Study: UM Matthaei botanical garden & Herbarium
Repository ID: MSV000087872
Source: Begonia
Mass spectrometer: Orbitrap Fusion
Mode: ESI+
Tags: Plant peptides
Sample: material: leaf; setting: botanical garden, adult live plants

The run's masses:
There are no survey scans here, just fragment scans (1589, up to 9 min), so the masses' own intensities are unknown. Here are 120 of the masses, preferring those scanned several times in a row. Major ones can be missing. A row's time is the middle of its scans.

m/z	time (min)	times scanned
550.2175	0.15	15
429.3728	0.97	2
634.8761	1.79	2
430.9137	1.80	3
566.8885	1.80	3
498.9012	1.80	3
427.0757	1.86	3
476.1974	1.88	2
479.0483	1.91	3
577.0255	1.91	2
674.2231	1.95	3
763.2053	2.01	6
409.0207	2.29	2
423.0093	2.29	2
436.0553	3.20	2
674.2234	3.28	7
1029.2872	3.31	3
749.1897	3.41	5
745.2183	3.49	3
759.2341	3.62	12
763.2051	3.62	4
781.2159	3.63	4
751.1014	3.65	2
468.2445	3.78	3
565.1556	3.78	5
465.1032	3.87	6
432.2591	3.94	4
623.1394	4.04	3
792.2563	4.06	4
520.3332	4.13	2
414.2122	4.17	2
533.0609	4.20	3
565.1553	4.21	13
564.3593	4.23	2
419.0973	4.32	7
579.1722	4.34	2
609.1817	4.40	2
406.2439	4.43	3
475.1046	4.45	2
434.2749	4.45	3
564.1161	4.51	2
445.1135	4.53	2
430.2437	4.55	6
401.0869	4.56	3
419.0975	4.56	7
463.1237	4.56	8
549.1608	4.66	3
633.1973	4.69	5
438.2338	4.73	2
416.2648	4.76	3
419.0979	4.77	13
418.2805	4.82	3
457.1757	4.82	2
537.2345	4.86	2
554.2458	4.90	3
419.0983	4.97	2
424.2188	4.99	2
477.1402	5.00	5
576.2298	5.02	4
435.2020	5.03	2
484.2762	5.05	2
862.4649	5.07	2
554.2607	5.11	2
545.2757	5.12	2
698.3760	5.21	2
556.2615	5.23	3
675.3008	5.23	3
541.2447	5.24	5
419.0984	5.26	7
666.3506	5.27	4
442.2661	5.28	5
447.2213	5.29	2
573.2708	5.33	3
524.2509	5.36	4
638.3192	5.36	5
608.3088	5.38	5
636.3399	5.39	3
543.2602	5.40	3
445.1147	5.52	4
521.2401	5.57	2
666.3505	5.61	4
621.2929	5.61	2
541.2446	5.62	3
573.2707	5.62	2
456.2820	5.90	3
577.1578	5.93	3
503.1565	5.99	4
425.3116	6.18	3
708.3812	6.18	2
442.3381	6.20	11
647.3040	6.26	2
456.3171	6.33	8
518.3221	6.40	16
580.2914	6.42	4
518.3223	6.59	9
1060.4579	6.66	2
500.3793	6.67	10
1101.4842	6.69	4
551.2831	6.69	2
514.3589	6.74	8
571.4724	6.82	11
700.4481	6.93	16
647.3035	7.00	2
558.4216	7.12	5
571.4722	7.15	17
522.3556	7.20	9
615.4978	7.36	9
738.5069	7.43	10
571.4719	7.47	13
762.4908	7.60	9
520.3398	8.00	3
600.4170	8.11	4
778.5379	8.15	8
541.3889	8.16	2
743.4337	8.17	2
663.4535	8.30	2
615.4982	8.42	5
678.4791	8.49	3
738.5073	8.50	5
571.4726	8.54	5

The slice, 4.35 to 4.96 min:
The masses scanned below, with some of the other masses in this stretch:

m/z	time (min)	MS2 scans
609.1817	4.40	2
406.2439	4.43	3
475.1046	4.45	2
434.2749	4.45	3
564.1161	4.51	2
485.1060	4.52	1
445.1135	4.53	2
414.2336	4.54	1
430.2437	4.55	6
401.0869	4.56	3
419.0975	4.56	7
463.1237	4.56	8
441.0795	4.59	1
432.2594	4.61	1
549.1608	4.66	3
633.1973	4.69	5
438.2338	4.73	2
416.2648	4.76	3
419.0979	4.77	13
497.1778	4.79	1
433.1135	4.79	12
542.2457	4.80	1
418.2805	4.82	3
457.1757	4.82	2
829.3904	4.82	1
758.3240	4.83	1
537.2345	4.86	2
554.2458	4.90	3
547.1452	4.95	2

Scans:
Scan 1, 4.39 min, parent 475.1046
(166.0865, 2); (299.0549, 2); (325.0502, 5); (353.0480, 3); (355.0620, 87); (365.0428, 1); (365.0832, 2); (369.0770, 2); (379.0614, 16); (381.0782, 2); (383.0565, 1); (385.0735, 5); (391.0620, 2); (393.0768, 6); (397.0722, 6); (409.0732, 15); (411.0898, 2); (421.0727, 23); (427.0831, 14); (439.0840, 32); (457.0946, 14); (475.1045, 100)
Neutral losses: H2O to 457.0946, 2 H2O to 439.0840, 3 H2O to 421.0727. Formula candidates: C14H23N2O16+, score 0.58. Assuming C14H23N2O16+: assigned product ions: 457.0946 C14H21N2O15+, 439.0840 C14H19N2O14+, 427.0831 C13H19N2O14+, 421.0727 C14H17N2O13+, 409.0732 C13H17N2O13+, 397.0722 C12H17N2O13+, 385.0735 C11H17N2O13+, 379.0614 C12H15N2O12+, 355.0620 C10H15N2O12+. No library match.

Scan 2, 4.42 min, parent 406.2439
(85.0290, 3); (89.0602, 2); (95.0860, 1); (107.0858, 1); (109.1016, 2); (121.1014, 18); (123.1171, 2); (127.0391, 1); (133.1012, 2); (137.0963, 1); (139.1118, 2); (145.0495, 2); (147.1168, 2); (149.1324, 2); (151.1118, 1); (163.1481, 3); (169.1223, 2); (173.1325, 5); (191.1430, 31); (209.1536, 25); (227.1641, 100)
Ion C19H36NO8+, likely [M+NH4]+ of C19H32O8; structure open. Estimated probability 0.99.
Peak formulas, by exact mass: 227.1641 = C13H23O3+ | 209.1536 = C13H21O2+ | 191.1430 = C13H19O+ | 173.1325 = C13H17+ | 121.1014 = C9H13+

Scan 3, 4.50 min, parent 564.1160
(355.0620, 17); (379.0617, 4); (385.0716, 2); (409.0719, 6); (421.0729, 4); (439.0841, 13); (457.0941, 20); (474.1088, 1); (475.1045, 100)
Formula candidates: C28H22NO12+, score 0.21; C16H26N3O19+, score 0.15. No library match.

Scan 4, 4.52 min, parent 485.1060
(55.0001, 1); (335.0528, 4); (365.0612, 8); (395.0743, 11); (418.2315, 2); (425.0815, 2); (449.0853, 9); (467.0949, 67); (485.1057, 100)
Likely Isoscoparin, COc1cc(-c2cc(=O)c3c(O)c(C4OC(CO)C(O)C(O)C4O)c(O)cc3o2)ccc1O or a close isomer (C22H22O11, [M+Na]+). Estimated probability 0.79.
Structure candidates for C22H22O11 [M+Na]+, most likely first: 0.09 Isoscoparin, COc1cc(-c2cc(=O)c3c(O)c(C4OC(CO)C(O)C(O)C4O)c(O)cc3o2)ccc1O | 0.04 Swertiajaponin, COc1cc2oc(-c3ccc(O)c(O)c3)cc(=O)c2c(O)c1C1OC(CO)C(O)C(O)C1O | 0.87 none of these
Peak formulas, by exact mass: 485.1057 = C22H22NaO11+ precursor | 467.0949 = C22H20NaO10+ (loss of H2O) | 395.0743 = C19H16NaO8+ (loss of C3H6O3) | 335.0528 = C17H12NaO6+

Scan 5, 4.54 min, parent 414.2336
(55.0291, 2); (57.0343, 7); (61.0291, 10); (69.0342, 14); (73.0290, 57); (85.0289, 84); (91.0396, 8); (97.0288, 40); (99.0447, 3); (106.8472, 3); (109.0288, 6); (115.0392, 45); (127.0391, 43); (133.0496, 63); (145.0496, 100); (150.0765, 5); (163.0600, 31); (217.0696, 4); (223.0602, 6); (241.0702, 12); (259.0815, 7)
[M+NH4]+ of C17H32O10; a weak lead is hexyl 6-O-pentopyranosylhexopyranoside, CCCCCCOC1OC(COC2OCC(O)C(O)C2O)C(O)C(O)C1O or something close to it. Estimated probability 0.53. Likely class: Fatty Acyls.
Structure candidates for C17H32O10 [M+NH4]+, most likely first: 0.42 hexyl 6-O-pentopyranosylhexopyranoside, CCCCCCOC1OC(COC2OCC(O)C(O)C2O)C(O)C(O)C1O | 0.09 1-Hexanol arabinosylglucoside, CCCCCCOC1OC(COC2OC(CO)C(O)C2O)C(O)C(O)C1O | 0.49 none of these
Peak formulas, by exact mass: 223.0602 = C11H11O5+ | 163.0600 = C6H11O5+ | 150.0765 = C5H12NO4+ | 145.0496 = C6H9O4+ | 133.0496 = C5H9O4+ | 127.0391 = C6H7O3+ | 115.0392 = C5H7O3+ | 109.0288 = C6H5O2+ | 97.0288 = C5H5O2+ | 91.0396 = C3H7O3+ | 85.0289 = C4H5O2+ | 73.0290 = C3H5O2+ | 69.0342 = C4H5O+ | 61.0291 = C2H5O2+ | 57.0343 = C3H5O+

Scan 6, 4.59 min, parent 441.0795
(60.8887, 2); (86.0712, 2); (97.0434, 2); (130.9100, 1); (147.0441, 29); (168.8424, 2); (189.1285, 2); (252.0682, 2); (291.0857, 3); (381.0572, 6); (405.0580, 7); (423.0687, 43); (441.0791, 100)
Ion formula probably C20H18NaO10+. Estimated probability 0.75.
Peak formulas, by exact mass: 441.0791 = C20H18NaO10+ precursor | 423.0687 = C20H16NaO9+ (loss of H2O) | 381.0572 = C18H14NaO8+ (loss of C2H4O2) | 147.0441 = C9H7O2+

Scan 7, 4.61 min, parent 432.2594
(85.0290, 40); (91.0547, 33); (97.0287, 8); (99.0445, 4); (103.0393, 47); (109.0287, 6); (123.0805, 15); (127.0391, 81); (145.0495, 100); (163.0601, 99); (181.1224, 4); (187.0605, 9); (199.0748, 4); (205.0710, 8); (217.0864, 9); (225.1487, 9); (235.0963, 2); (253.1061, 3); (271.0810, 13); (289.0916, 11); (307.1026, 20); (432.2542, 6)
Ion formula probably C21H38NO8+. Estimated probability 0.59.
Peak formulas, by exact mass: 289.0916 = C12H17O8+ | 225.1487 = C13H21O3+ | 217.0864 = C13H13O3+ | 205.0710 = C8H13O6+ | 187.0605 = C8H11O5+ | 163.0601 = C6H11O5+ | 145.0495 = C6H9O4+ | 127.0391 = C6H7O3+ | 123.0805 = C8H11O+ | 109.0287 = C6H5O2+ | 103.0393 = C4H7O3+ | 97.0287 = C5H5O2+ | 91.0547 = C7H7+ | 85.0290 = C4H5O2+

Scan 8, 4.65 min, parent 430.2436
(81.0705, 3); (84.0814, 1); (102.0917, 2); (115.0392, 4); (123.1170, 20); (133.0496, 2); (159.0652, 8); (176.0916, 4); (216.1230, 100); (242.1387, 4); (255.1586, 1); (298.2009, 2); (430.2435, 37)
Likely COC(=O)CCC(=O)OCCN1C(C)(C)CC(OC(=O)CCC(=O)OC)CC1(C)C (C21H35NO8, [M+H]+). Estimated probability 0.77. Likely class: Carboxylic acids and derivatives.
Structure candidates for C21H35NO8 [M+H]+, most likely first: 0.77 COC(=O)CCC(=O)OCCN1C(C)(C)CC(OC(=O)CCC(=O)OC)CC1(C)C | 0.23 none of these
Peak formulas, by exact mass: 430.2435 = C21H36NO8+ precursor | 216.1230 = C10H18NO4+ | 176.0916 = C7H14NO4+ | 159.0652 = C7H11O4+ (*CCOC(=O)CCC(=O)OC) | 123.1170 = C9H15+ | 115.0392 = C5H7O3+ (*C(=O)CCC(=O)OC)

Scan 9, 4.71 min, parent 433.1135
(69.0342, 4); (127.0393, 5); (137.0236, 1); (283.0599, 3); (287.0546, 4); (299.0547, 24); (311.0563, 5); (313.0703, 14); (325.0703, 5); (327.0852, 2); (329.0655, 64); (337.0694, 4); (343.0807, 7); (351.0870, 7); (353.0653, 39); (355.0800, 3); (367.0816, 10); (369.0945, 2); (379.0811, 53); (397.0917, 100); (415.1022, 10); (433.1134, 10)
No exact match. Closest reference: 2'-Hydroxygenistein 8-C-glucoside, O=c1c(-c2ccc(O)cc2O)coc2c(C3OC(CO)C(O)C(O)C3O)c(O)cc(O)c12 ([M+H]+ 449.1078), shifted by -15.9949 (-O). Ion C21H21O10+, neutral C21H20O10. The formula is firmer than the structure.
Peak formulas, by exact mass: 433.1134 = C21H21O10+ precursor | 415.1022 = C21H19O9+ (loss of H2O) | 397.0917 = C21H17O8+ (loss of 2 H2O) | 379.0811 = C21H15O7+ (loss of 3 H2O) | 367.0816 = C20H15O7+ | 353.0653 = C19H13O7+ | 351.0870 = C20H15O6+ | 343.0807 = C18H15O7+ (loss of C3H6O3) | 329.0655 = C17H13O7+ | 325.0703 = C18H13O6+ | 313.0703 = C17H13O6+ | 311.0563 = C17H11O6+ | 299.0547 = C16H11O6+ | 287.0546 = C15H11O6+ | 283.0599 = C16H11O5+

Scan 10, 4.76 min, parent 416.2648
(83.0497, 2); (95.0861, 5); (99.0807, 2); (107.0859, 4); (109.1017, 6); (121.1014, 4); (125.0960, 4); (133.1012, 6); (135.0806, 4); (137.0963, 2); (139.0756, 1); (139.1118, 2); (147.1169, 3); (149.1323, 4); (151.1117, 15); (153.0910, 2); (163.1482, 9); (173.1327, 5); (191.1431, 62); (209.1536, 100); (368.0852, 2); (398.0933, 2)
Ion C21H38NO7+, likely [M+NH4]+ of C21H34O7; structure open. Estimated probability 0.86.
Peak formulas, by exact mass: 209.1536 = C13H21O2+ | 191.1431 = C13H19O+ | 173.1327 = C13H17+ | 163.1482 = C12H19+ | 151.1117 = C10H15O+ | 149.1323 = C11H17+ | 135.0806 = C9H11O+ | 133.1012 = C10H13+ | 125.0960 = C8H13O+ | 121.1014 = C9H13+ | 109.1017 = C8H13+ | 95.0861 = C7H11+

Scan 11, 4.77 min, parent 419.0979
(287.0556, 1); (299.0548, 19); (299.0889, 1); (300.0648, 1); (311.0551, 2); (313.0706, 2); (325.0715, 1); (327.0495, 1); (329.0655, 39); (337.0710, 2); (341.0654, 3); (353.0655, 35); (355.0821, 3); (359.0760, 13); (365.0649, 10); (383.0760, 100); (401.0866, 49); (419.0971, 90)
Level 3: related to the [M+H]+ ion of 2'-Hydroxygenistein 8-C-glucoside, O=c1c(-c2ccc(O)cc2O)coc2c(C3OC(CO)C(O)C(O)C3O)c(O)cc(O)c12, with -CH2O (-30.0106 Da). Formula C20H18O10, [M+H]+. Treat the relationship as a lead only.
Peak formulas, by exact mass: 419.0971 = C20H19O10+ precursor | 401.0866 = C20H17O9+ (loss of H2O) | 383.0760 = C20H15O8+ (loss of 2 H2O) | 365.0649 = C20H13O7+ (loss of 3 H2O) | 359.0760 = C18H15O8+ (loss of C2H4O2) | 355.0821 = C19H15O7+ (loss of CH2O2 + H2O) | 353.0655 = C19H13O7+ | 341.0654 = C18H13O7+ (loss of C2H6O3) | 337.0710 = C19H13O6+ | 329.0655 = C17H13O7+ (loss of C3H6O3) | 325.0715 = C18H13O6+ (loss of C2H6O4) | 311.0551 = C17H11O6+ | 299.0548 = C16H11O6+ | 287.0556 = C15H11O6+

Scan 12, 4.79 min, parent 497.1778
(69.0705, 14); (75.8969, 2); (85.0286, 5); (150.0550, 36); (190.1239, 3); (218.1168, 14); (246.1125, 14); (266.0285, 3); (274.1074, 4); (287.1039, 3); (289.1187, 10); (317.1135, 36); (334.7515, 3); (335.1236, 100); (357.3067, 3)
Ion C22H29N2O11+, likely [M+H]+ of C22H28N2O11; structure open. Estimated probability 0.72.
Peak formulas, by exact mass: 335.1236 = C16H19N2O6+ | 317.1135 = C16H17N2O5+ | 289.1187 = C15H17N2O4+ | 246.1125 = C14H16NO3+ | 150.0550 = C8H8NO2+ | 85.0286 = C4H5O2+ | 69.0705 = C5H9+

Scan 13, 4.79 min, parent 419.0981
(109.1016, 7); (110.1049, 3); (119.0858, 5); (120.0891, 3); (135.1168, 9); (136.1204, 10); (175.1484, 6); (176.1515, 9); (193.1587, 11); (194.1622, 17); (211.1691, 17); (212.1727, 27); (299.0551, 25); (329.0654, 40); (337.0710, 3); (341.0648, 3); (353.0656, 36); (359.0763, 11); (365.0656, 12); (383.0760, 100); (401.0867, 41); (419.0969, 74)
Ion formula C20H19O10+; adduct and structure open. Estimated probability 1.00. Likely class: Flavonoids.
Peak formulas, by exact mass: 419.0969 = C20H19O10+ precursor | 401.0867 = C20H17O9+ (loss of H2O) | 383.0760 = C20H15O8+ (loss of 2 H2O) | 365.0656 = C20H13O7+ (loss of 3 H2O) | 359.0763 = C18H15O8+ (loss of C2H4O2) | 353.0656 = C19H13O7+ | 329.0654 = C17H13O7+ (loss of C3H6O3) | 299.0551 = C16H11O6+ | 119.0858 = C9H11+ | 109.1016 = C8H13+

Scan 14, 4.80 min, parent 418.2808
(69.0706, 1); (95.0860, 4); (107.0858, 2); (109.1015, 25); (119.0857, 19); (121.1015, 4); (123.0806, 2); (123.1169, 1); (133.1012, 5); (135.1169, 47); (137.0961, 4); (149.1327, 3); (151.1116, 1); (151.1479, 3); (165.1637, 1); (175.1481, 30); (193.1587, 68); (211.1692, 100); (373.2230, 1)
Ion C21H40NO7+, likely [M+NH4]+ of C21H36O7; structure open. Estimated probability 0.89.
Peak formulas, by exact mass: 211.1692 = C13H23O2+ | 193.1587 = C13H21O+ | 175.1481 = C13H19+ | 135.1169 = C10H15+ | 133.1012 = C10H13+ | 119.0857 = C9H11+ | 109.1015 = C8H13+

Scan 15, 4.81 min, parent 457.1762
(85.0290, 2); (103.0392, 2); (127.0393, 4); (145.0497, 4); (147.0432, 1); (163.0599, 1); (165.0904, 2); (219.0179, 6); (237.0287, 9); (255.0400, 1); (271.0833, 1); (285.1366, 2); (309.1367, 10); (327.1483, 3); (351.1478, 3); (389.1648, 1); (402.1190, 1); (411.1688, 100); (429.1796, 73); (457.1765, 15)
Formula candidates: C19H29N4O7S+, score 0.15. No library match.

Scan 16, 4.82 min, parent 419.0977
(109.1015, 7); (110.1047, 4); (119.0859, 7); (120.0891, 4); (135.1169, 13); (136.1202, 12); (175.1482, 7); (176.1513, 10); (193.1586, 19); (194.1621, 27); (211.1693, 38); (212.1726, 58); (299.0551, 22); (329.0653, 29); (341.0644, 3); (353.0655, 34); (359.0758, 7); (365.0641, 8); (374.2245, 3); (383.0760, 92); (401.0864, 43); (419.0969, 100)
Ion formula C20H19O10+; adduct and structure open. Estimated probability 1.00.
Peak formulas, by exact mass: 419.0969 = C20H19O10+ precursor | 401.0864 = C20H17O9+ (loss of H2O) | 383.0760 = C20H15O8+ (loss of 2 H2O) | 359.0758 = C18H15O8+ (loss of C2H4O2) | 353.0655 = C19H13O7+ | 329.0653 = C17H13O7+ (loss of C3H6O3) | 299.0551 = C16H11O6+ | 119.0859 = C9H11+ | 109.1015 = C8H13+

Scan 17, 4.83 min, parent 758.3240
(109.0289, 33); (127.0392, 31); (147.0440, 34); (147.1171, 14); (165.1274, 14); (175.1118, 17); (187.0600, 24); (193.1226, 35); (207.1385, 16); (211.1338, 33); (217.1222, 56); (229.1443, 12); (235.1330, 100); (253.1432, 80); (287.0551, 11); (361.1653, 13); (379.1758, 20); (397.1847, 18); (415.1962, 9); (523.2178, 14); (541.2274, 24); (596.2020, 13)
Ion formula probably C35H52NO17+. Estimated probability 0.53.
Peak formulas, by exact mass: 596.2020 = C27H34NO14+ | 541.2274 = C26H37O12+ | 523.2178 = C26H35O11+ | 415.1962 = C20H31O9+ | 397.1847 = C20H29O8+ | 379.1758 = C20H27O7+ | 361.1653 = C20H25O6+ | 287.0551 = C15H11O6+ | 253.1432 = C14H21O4+ | 235.1330 = C14H19O3+ | 229.1443 = C12H21O4+ | 217.1222 = C14H17O2+ | 211.1338 = C12H19O3+ | 207.1385 = C13H19O2+ | 193.1226 = C12H17O2+ | 187.0600 = C8H11O5+ | 175.1118 = C12H15O+ | 165.1274 = C11H17O+ | 147.1171 = C11H15+ | 147.0440 = C9H7O2+ | 127.0392 = C6H7O3+ | 109.0289 = C6H5O2+

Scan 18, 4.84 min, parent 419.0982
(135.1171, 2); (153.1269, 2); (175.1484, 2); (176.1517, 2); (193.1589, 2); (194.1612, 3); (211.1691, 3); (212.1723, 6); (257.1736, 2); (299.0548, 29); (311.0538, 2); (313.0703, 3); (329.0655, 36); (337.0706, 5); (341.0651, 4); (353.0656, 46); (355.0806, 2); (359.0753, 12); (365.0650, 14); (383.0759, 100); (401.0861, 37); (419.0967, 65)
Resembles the [M+H]+ spectrum of 2'-Hydroxygenistein 8-C-glucoside (O=c1c(-c2ccc(O)cc2O)coc2c(C3OC(CO)C(O)C(O)C3O)c(O)cc(O)c12, m/z 449.1078); the precursor differs by -CH2O. That gives C20H18O10 ([M+H]+). The scaffold is a hypothesis.
Peak formulas, by exact mass: 419.0967 = C20H19O10+ precursor | 401.0861 = C20H17O9+ (loss of H2O) | 383.0759 = C20H15O8+ (loss of 2 H2O) | 365.0650 = C20H13O7+ (loss of 3 H2O) | 359.0753 = C18H15O8+ (loss of C2H4O2) | 355.0806 = C19H15O7+ (loss of CH2O2 + H2O) | 353.0656 = C19H13O7+ | 341.0651 = C18H13O7+ (loss of C2H6O3) | 337.0706 = C19H13O6+ | 329.0655 = C17H13O7+ (loss of C3H6O3) | 299.0548 = C16H11O6+

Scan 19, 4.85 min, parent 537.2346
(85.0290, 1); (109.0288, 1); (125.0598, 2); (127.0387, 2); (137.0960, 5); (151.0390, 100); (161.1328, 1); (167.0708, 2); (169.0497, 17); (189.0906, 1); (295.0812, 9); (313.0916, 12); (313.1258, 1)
Ion C27H37O11+, likely [M+H]+ of C27H36O11; structure open. Estimated probability 0.72. Likely class: Tannins.
Peak formulas, by exact mass: 313.0916 = C14H17O8+ | 295.0812 = C14H15O7+ | 169.0497 = C8H9O4+ | 151.0390 = C8H7O3+ | 137.0960 = C9H13O+

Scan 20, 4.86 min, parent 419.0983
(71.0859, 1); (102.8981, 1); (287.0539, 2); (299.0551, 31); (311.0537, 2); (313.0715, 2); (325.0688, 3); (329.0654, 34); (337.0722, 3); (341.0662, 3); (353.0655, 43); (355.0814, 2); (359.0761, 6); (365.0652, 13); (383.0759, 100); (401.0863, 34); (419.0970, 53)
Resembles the [M+H]+ spectrum of 2'-Hydroxygenistein 8-C-glucoside (O=c1c(-c2ccc(O)cc2O)coc2c(C3OC(CO)C(O)C(O)C3O)c(O)cc(O)c12, m/z 449.1078); the precursor differs by -CH2O. Formula C20H18O10, [M+H]+. The scaffold is a hypothesis.
Peak formulas, by exact mass: 419.0970 = C20H19O10+ precursor | 401.0863 = C20H17O9+ (loss of H2O) | 383.0759 = C20H15O8+ (loss of 2 H2O) | 365.0652 = C20H13O7+ (loss of 3 H2O) | 359.0761 = C18H15O8+ (loss of C2H4O2) | 355.0814 = C19H15O7+ (loss of CH2O2 + H2O) | 353.0655 = C19H13O7+ | 341.0662 = C18H13O7+ (loss of C2H6O3) | 337.0722 = C19H13O6+ | 329.0654 = C17H13O7+ (loss of C3H6O3) | 299.0551 = C16H11O6+

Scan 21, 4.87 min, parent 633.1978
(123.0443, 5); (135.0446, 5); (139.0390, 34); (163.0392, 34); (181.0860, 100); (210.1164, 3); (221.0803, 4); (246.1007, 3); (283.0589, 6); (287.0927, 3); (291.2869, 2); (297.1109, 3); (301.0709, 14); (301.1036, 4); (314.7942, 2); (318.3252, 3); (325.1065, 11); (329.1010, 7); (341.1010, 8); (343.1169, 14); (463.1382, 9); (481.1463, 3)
Ion C34H33O12+, likely [M+H]+ of C34H32O12; structure open. Estimated probability 0.94.
Peak formulas, by exact mass: 463.1382 = C26H23O8+ | 343.1169 = C19H19O6+ | 325.1065 = C19H17O5+ | 301.1036 = C24H13+ | 301.0709 = C16H13O6+ | 221.0803 = C12H13O4+ | 181.0860 = C10H13O3+ | 163.0392 = C9H7O3+ | 139.0390 = C7H7O3+ | 135.0446 = C8H7O2+ | 123.0443 = C7H7O2+

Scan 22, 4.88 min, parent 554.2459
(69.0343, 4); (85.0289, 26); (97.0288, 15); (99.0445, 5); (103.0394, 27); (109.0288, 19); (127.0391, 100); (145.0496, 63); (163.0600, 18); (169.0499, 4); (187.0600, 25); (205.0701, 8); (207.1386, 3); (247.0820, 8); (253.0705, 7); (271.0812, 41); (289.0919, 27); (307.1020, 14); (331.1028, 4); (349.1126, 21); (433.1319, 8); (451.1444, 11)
Ion C23H40NO14+, likely [M+NH4]+ of C23H36O14; structure open. Estimated probability 0.99.
Peak formulas, by exact mass: 451.1444 = C18H27O13+ | 349.1126 = C14H21O10+ | 331.1028 = C14H19O9+ | 307.1020 = C12H19O9+ | 289.0919 = C12H17O8+ | 271.0812 = C12H15O7+ | 253.0705 = C12H13O6+ | 247.0820 = C10H15O7+ | 187.0600 = C8H11O5+ | 163.0600 = C6H11O5+ | 145.0496 = C6H9O4+ | 127.0391 = C6H7O3+ | 109.0288 = C6H5O2+ | 103.0394 = C4H7O3+ | 99.0445 = C5H7O2+ | 97.0288 = C5H5O2+ | 85.0289 = C4H5O2+

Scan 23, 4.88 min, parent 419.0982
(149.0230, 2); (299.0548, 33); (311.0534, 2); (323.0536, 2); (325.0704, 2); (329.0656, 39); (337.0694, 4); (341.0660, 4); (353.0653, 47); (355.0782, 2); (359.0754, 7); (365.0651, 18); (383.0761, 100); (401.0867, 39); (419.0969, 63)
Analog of 2'-Hydroxygenistein 8-C-glucoside (O=c1c(-c2ccc(O)cc2O)coc2c(C3OC(CO)C(O)C(O)C3O)c(O)cc(O)c12); mass difference -30.0106, -CH2O. Likely C20H18O10, observed as [M+H]+. The formula is firmer than the structure.
Peak formulas, by exact mass: 419.0969 = C20H19O10+ precursor | 401.0867 = C20H17O9+ (loss of H2O) | 383.0761 = C20H15O8+ (loss of 2 H2O) | 365.0651 = C20H13O7+ (loss of 3 H2O) | 359.0754 = C18H15O8+ (loss of C2H4O2) | 353.0653 = C19H13O7+ | 341.0660 = C18H13O7+ (loss of C2H6O3) | 329.0656 = C17H13O7+ (loss of C3H6O3) | 325.0704 = C18H13O6+ (loss of C2H6O4) | 299.0548 = C16H11O6+

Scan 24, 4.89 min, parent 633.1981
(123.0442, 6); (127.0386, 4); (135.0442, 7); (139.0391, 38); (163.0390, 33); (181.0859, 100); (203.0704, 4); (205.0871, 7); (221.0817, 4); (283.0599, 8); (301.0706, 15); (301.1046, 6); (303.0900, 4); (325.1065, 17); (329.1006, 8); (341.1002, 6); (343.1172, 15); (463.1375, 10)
Ion C34H33O12+, likely [M+H]+ of C34H32O12; structure open. Estimated probability 0.95.
Peak formulas, by exact mass: 343.1172 = C19H19O6+ | 325.1065 = C19H17O5+ | 301.0706 = C16H13O6+ | 283.0599 = C16H11O5+ | 221.0817 = C12H13O4+ | 205.0871 = C12H13O3+ | 181.0859 = C10H13O3+ | 163.0390 = C9H7O3+ | 139.0391 = C7H7O3+ | 135.0442 = C8H7O2+ | 127.0386 = C6H7O3+ | 123.0442 = C7H7O2+

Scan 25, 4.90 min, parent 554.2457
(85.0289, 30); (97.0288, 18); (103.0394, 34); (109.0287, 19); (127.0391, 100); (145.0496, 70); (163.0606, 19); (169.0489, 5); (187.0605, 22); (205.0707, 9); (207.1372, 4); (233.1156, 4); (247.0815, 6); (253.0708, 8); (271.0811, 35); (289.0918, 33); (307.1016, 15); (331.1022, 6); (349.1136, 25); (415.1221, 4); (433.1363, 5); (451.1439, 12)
Ion C23H40NO14+, likely [M+NH4]+ of C23H36O14; structure open. Estimated probability 0.99.
Peak formulas, by exact mass: 451.1439 = C18H27O13+ | 349.1136 = C14H21O10+ | 331.1022 = C14H19O9+ | 307.1016 = C12H19O9+ | 289.0918 = C12H17O8+ | 271.0811 = C12H15O7+ | 253.0708 = C12H13O6+ | 247.0815 = C10H15O7+ | 205.0707 = C8H13O6+ | 187.0605 = C8H11O5+ | 163.0606 = C6H11O5+ | 145.0496 = C6H9O4+ | 127.0391 = C6H7O3+ | 109.0287 = C6H5O2+ | 103.0394 = C4H7O3+ | 97.0288 = C5H5O2+ | 85.0289 = C4H5O2+

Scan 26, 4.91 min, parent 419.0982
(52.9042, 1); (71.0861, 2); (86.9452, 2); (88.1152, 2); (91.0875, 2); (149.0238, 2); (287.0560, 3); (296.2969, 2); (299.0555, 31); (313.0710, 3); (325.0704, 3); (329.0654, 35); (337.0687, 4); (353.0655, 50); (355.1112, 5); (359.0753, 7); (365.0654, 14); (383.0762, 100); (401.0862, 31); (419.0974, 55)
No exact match. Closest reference: 2'-Hydroxygenistein 8-C-glucoside, O=c1c(-c2ccc(O)cc2O)coc2c(C3OC(CO)C(O)C(O)C3O)c(O)cc(O)c12 ([M+H]+ 449.1078), shifted by -30.0106 (-CH2O). Ion C20H19O10+, neutral C20H18O10. Treat the relationship as a lead only.
Peak formulas, by exact mass: 419.0974 = C20H19O10+ precursor | 401.0862 = C20H17O9+ (loss of H2O) | 383.0762 = C20H15O8+ (loss of 2 H2O) | 365.0654 = C20H13O7+ (loss of 3 H2O) | 359.0753 = C18H15O8+ (loss of C2H4O2) | 353.0655 = C19H13O7+ | 329.0654 = C17H13O7+ (loss of C3H6O3) | 325.0704 = C18H13O6+ (loss of C2H6O4) | 299.0555 = C16H11O6+ | 287.0560 = C15H11O6+

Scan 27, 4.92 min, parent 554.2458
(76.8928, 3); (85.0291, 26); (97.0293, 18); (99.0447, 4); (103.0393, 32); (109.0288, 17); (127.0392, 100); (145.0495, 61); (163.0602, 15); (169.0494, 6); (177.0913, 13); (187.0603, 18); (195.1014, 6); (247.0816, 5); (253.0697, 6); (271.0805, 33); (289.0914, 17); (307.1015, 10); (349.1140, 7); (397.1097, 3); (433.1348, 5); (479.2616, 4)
Ion C23H40NO14+, likely [M+NH4]+ of C23H36O14; structure open. Estimated probability 0.98.
Peak formulas, by exact mass: 349.1140 = C14H21O10+ | 289.0914 = C12H17O8+ | 247.0816 = C10H15O7+ | 195.1014 = C11H15O3+ | 187.0603 = C8H11O5+ | 177.0913 = C11H13O2+ | 169.0494 = C8H9O4+ | 163.0602 = C6H11O5+ | 145.0495 = C6H9O4+ | 127.0392 = C6H7O3+ | 109.0288 = C6H5O2+ | 103.0393 = C4H7O3+ | 97.0293 = C5H5O2+ | 85.0291 = C4H5O2+

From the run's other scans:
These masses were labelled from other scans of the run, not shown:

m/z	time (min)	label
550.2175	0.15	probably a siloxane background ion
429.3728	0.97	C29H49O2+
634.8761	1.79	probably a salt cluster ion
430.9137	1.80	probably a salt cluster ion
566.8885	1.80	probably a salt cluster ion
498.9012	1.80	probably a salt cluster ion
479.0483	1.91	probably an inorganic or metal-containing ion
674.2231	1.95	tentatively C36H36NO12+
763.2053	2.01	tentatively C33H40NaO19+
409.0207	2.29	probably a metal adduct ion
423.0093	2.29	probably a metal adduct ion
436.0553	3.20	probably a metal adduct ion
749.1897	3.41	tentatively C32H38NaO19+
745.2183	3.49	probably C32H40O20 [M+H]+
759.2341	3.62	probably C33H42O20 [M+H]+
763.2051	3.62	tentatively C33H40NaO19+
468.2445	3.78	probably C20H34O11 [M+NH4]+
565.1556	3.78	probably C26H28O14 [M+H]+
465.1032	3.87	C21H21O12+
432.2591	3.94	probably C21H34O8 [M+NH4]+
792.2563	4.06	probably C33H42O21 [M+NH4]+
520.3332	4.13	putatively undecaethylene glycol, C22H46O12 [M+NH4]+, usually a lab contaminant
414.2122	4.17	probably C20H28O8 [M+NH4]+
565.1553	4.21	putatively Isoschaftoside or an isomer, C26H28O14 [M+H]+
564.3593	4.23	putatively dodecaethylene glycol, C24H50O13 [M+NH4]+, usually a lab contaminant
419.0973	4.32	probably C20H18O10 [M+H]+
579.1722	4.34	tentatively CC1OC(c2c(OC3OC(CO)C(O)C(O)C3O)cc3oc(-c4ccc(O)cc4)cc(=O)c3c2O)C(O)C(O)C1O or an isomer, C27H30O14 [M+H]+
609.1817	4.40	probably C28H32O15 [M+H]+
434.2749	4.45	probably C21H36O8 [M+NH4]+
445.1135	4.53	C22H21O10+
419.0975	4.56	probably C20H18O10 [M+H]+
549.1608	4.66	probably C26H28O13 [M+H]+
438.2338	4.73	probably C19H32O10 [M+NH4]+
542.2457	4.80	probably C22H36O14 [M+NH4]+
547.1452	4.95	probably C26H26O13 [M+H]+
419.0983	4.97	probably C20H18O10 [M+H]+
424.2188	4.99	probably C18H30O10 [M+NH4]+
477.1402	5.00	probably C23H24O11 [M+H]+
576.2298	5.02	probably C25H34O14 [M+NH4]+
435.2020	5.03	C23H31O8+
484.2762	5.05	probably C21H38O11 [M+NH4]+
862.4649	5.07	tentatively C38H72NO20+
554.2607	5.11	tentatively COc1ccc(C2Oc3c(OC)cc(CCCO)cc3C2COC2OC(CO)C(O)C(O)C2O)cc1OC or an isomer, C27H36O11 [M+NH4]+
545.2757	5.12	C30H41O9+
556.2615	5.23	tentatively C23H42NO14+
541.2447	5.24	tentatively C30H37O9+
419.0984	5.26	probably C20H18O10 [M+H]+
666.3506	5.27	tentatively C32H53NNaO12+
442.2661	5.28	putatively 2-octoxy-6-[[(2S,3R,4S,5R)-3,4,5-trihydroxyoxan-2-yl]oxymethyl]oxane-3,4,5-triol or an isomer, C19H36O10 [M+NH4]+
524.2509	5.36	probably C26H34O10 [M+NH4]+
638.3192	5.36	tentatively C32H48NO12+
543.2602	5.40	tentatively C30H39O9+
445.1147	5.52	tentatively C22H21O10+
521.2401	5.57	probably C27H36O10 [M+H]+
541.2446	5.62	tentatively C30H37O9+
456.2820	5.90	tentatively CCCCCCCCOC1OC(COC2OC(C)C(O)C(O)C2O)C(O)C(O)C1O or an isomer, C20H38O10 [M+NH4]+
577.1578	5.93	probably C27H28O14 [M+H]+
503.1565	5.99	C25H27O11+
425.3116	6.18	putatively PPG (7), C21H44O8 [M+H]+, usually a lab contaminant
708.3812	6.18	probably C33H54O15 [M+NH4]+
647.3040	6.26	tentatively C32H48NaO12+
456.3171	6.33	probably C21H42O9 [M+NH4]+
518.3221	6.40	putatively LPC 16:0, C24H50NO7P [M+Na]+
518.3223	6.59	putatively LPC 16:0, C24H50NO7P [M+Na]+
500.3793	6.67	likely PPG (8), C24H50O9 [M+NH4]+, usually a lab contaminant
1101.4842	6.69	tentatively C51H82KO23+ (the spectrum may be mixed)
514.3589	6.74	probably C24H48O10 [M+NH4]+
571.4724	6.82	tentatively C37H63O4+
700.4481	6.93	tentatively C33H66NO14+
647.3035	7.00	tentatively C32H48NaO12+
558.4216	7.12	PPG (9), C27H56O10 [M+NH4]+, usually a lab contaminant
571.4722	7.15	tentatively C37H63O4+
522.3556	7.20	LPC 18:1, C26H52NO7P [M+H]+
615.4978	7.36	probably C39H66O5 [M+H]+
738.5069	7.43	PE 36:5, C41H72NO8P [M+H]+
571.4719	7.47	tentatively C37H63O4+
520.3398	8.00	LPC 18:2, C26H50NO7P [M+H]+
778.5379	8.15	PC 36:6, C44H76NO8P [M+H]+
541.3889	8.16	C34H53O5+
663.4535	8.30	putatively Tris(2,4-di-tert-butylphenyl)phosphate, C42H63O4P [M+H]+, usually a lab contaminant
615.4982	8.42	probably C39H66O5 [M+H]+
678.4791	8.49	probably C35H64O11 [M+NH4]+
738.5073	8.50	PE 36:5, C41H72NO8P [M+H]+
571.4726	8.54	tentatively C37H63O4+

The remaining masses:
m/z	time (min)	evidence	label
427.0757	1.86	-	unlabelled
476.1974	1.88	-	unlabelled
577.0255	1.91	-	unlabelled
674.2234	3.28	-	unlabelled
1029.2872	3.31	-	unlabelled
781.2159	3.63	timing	probably [M+Na]+ of the molecule that gives 759.2341 (C33H42O20)
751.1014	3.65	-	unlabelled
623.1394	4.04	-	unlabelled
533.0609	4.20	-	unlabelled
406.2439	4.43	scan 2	probably C19H32O8 [M+NH4]+
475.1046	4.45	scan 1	unlabelled
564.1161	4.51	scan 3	unlabelled
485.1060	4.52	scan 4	likely Isoscoparin or an isomer, C22H22O11 [M+Na]+
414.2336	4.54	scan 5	tentatively hexyl 6-O-pentopyranosylhexopyranoside or an isomer, C17H32O10 [M+NH4]+
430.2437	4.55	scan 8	likely COC(=O)CCC(=O)OCCN1C(C)(C)CC(OC(=O)CCC(=O)OC)CC1(C)C, C21H35NO8 [M+H]+, usually a lab contaminant
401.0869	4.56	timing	probably [M+H-H2O]+ of the molecule that gives 419.0975 (C20H18O10)
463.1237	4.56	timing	probably [M+H]+ of the molecule that gives 485.1060 (likely Isoscoparin or an isomer)
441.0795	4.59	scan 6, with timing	probably [M+Na]+ of the molecule that gives 419.0975 (C20H18O10)
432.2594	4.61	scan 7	tentatively C21H38NO8+
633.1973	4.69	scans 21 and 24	probably C34H32O12 [M+H]+
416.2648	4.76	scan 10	probably C21H34O7 [M+NH4]+
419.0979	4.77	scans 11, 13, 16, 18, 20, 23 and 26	probably C20H18O10 [M+H]+
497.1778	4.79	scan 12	probably C22H28N2O11 [M+H]+
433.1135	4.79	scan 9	probably C21H20O10 [M+H]+
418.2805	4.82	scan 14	probably C21H36O7 [M+NH4]+
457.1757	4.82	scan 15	unlabelled
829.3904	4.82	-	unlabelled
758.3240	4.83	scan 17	tentatively C35H52NO17+
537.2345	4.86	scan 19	probably C27H36O11 [M+H]+
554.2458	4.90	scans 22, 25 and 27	probably C23H36O14 [M+NH4]+
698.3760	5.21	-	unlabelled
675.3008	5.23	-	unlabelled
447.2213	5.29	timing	probably [M+Na]+ of the molecule that gives 442.2661 (C19H36O10)
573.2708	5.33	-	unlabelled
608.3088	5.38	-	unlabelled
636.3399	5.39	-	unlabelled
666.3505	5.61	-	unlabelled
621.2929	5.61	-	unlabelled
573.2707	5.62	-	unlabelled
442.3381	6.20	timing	probably [M+NH4]+ of the molecule that gives 425.3116 (putatively PPG (7)), usually a lab contaminant
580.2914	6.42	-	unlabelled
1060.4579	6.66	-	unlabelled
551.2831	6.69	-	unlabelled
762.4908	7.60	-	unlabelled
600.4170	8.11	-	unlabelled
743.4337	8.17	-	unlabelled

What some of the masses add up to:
- At 3.62 min, 2 masses probably come from one molecule, C33H42O20: 759.2341 [M+H]+ and 781.2159 [M+Na]+.
- At 4.52 min, 2 masses probably come from one molecule, likely Isoscoparin or an isomer (C22H22O11): 485.1060 [M+Na]+ and 463.1237 [M+H]+.
- At 4.56 min, 3 masses probably come from one molecule, C20H18O10: 419.0975 [M+H]+, 441.0795 [M+Na]+ and 401.0869 [M+H-H2O]+.
- At 5.28 min, 2 masses probably come from one molecule, putatively 2-octoxy-6-[[(2S,3R,4S,5R)-3,4,5-trihydroxyoxan-2-yl]oxymethyl]oxane-3,4,5-triol or an isomer (C19H36O10): 442.2661 [M+NH4]+ and 447.2213 [M+Na]+.
- At 6.18 min, 2 masses probably come from one molecule, putatively PPG (7) (C21H44O8), usually a lab contaminant: 425.3116 [M+H]+ and 442.3381 [M+NH4]+.